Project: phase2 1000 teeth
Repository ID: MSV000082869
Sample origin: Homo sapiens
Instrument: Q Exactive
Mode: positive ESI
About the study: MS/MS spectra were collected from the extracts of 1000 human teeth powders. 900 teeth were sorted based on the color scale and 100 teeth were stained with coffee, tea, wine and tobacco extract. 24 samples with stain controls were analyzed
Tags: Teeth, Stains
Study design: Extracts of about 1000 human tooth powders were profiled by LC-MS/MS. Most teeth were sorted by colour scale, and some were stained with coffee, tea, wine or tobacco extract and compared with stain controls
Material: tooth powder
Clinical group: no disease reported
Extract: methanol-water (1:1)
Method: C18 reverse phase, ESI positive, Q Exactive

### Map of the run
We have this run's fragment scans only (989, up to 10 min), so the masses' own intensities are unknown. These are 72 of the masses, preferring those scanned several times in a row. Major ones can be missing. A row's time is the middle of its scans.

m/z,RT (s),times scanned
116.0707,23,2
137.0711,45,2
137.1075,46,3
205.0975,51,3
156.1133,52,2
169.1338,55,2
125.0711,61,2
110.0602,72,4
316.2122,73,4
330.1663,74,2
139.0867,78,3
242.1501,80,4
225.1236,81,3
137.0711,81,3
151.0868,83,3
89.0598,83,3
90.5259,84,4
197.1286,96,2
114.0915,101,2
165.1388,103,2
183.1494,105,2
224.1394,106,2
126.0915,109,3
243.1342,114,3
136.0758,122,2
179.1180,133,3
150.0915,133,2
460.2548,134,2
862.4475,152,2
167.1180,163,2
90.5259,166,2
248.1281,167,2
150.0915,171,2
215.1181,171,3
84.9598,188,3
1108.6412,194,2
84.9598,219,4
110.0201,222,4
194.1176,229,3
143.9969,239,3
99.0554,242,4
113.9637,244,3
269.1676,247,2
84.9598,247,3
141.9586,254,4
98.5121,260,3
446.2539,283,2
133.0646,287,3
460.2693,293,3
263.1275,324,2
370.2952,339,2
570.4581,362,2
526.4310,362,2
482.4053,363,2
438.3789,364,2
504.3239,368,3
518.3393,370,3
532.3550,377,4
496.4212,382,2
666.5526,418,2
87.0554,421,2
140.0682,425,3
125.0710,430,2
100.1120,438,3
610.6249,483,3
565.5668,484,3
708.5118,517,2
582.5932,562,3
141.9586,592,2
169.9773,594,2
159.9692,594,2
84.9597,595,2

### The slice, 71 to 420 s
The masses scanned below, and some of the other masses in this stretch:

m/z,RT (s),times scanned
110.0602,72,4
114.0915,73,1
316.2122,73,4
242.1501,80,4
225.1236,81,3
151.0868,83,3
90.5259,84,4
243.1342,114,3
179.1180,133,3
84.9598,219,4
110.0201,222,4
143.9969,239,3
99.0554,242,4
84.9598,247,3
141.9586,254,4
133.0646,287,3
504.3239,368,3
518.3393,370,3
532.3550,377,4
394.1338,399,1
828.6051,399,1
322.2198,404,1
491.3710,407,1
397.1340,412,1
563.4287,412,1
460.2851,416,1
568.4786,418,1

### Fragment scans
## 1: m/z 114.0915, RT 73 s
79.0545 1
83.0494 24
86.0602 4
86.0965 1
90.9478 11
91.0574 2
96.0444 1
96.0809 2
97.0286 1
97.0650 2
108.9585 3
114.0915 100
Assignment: The ion is C6H12NO+. Possibly formed in the source.
Peaks:
- 79.0545 = C6H7+ loss of H2O + NH3
- 83.0494 = C5H7O+ loss of CH5N
- 86.0602 = C4H8NO+ loss of C2H4
- 96.0809 = C6H10N+ loss of H2O
- 97.0650 = C6H9O+ loss of NH3
- 114.0915 = C6H12NO+ precursor

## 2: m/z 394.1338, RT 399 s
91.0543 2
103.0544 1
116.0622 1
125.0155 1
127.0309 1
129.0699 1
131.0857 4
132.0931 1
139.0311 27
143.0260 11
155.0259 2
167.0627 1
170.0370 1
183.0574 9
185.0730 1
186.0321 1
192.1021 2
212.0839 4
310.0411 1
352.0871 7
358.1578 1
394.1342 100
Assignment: Mass differences fit C3H6 to 352.0871. Low-mass fragments fit 131.0857 C10H11+, 91.0543 C7H7+. Tentative formulas, best first: C21H26Cl2NO2+ 0.26.

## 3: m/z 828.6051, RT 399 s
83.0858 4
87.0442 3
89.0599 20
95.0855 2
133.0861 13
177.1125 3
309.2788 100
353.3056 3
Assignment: [M+NH4]+ of C42H82O14; a weak lead is CCCCCCCCC=CCCCCCCCC(=O)OCCOCCOCCOCCOCCOCCOCCOCCOCCOCCOCCOCCO or something close to it.
Peaks:
- 89.0599 = C4H9O2+
- 133.0861 = C6H13O3+
- 309.2788 = C20H37O2+

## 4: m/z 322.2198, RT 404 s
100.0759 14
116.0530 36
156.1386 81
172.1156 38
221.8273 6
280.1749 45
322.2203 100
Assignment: Tentative composition C19H32NOS+.
Peaks:
- 100.0759 = C5H10NO+
- 116.0530 = C5H10NS+
- 156.1386 = C9H18NO+
- 172.1156 = C9H18NS+
- 322.2203 = C19H32NOS+ precursor

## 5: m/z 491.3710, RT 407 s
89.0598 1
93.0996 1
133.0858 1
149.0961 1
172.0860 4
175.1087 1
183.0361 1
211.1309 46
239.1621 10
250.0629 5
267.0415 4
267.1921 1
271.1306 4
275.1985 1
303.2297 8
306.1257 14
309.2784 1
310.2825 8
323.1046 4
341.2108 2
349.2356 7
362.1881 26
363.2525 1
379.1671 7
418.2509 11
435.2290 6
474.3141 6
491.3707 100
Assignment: Tentative composition C28H52NaO5+.

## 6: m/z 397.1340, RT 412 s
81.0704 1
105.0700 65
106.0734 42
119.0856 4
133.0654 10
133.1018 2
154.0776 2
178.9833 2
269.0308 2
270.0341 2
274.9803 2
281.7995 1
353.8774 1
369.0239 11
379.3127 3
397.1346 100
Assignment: Low-mass fragments fit 119.0856 C9H11+, 105.0700 C8H9+.

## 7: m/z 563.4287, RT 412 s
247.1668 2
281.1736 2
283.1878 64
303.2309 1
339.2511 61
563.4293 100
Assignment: Tentative composition C32H60NaO6+.
Peaks:
- 283.1878 = C14H28NaO4+
- 339.2511 = C18H36NaO4+
- 563.4293 = C32H60NaO6+ precursor

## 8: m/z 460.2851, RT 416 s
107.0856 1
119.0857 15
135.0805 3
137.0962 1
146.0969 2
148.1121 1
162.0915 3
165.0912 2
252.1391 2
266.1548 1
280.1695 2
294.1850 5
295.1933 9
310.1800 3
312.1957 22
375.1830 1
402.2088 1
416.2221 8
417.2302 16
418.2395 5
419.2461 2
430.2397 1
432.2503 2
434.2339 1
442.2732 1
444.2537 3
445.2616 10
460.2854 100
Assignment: Tentative composition C30H38NO3+. A better scan would help confirm this.
Peaks:
- 107.0856 = C8H11+
- 119.0857 = C9H11+
- 135.0805 = C9H11O+
- 137.0962 = C9H13O+
- 146.0969 = C10H12N+
- 148.1121 = C10H14N+
- 162.0915 = C10H12NO+
- 165.0912 = C10H13O2+
- 252.1391 = C17H18NO+
- 280.1695 = C19H22NO+
- 294.1850 = C20H24NO+
- 295.1933 = C20H25NO+•
- 310.1800 = C20H24NO2+
- 312.1957 = C20H26NO2+
- 416.2221 = C27H30NO3+ loss of C3H8
- 417.2302 = C27H31NO3+•
- 418.2395 = C27H32NO3+ loss of C3H6
- 442.2732 = C30H36NO2+ loss of H2O
- 444.2537 = C29H34NO3+ loss of CH4
- 445.2616 = C29H35NO3+•
- 460.2854 = C30H38NO3+ precursor

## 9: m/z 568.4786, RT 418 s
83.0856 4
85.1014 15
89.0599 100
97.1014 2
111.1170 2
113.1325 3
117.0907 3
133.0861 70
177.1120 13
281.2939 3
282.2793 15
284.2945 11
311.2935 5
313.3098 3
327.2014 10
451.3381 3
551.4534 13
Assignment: [M+NH4]+ of C30H62O8; a weak lead is CCCCCCCCCCCCCCCCOCCOCCOCCOCCOCCOCCOCCO or something close to it.
Peaks:
- 83.0856 = C6H11+
- 85.1014 = C6H13+
- 282.2793 = C18H36NO+
- 284.2945 = C18H38NO+
- 311.2935 = C20H39O2+
- 327.2014 = C14H31O8+
- 551.4534 = C30H63O8+ loss of NH3

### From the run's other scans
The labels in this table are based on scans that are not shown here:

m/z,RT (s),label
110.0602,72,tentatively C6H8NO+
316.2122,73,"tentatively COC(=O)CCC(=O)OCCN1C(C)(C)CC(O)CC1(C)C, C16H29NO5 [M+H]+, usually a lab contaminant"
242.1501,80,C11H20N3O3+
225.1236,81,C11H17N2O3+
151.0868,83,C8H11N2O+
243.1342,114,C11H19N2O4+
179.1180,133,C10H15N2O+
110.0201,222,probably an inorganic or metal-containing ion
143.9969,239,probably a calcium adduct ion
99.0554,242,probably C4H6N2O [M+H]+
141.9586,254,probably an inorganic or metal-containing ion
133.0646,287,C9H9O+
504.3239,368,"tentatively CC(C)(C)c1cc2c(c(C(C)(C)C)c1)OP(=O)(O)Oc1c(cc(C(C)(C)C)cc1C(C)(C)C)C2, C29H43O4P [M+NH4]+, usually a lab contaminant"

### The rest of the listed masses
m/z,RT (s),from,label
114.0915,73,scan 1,C6H12NO+
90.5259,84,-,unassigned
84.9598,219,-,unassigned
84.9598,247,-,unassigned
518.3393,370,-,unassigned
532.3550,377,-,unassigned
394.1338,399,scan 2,unassigned
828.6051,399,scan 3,"tentatively CCCCCCCCC=CCCCCCCCC(=O)OCCOCCOCCOCCOCCOCCOCCOCCOCCOCCOCCOCCO or an isomer, C42H82O14 [M+NH4]+, usually a lab contaminant"
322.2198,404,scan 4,tentatively C19H32NOS+
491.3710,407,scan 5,tentatively C28H52NaO5+
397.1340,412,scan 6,unassigned
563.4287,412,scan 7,tentatively C32H60NaO6+
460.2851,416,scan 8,tentatively C30H38NO3+
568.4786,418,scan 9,"tentatively CCCCCCCCCCCCCCCCOCCOCCOCCOCCOCCOCCOCCO or an isomer, C30H62O8 [M+NH4]+, usually a lab contaminant"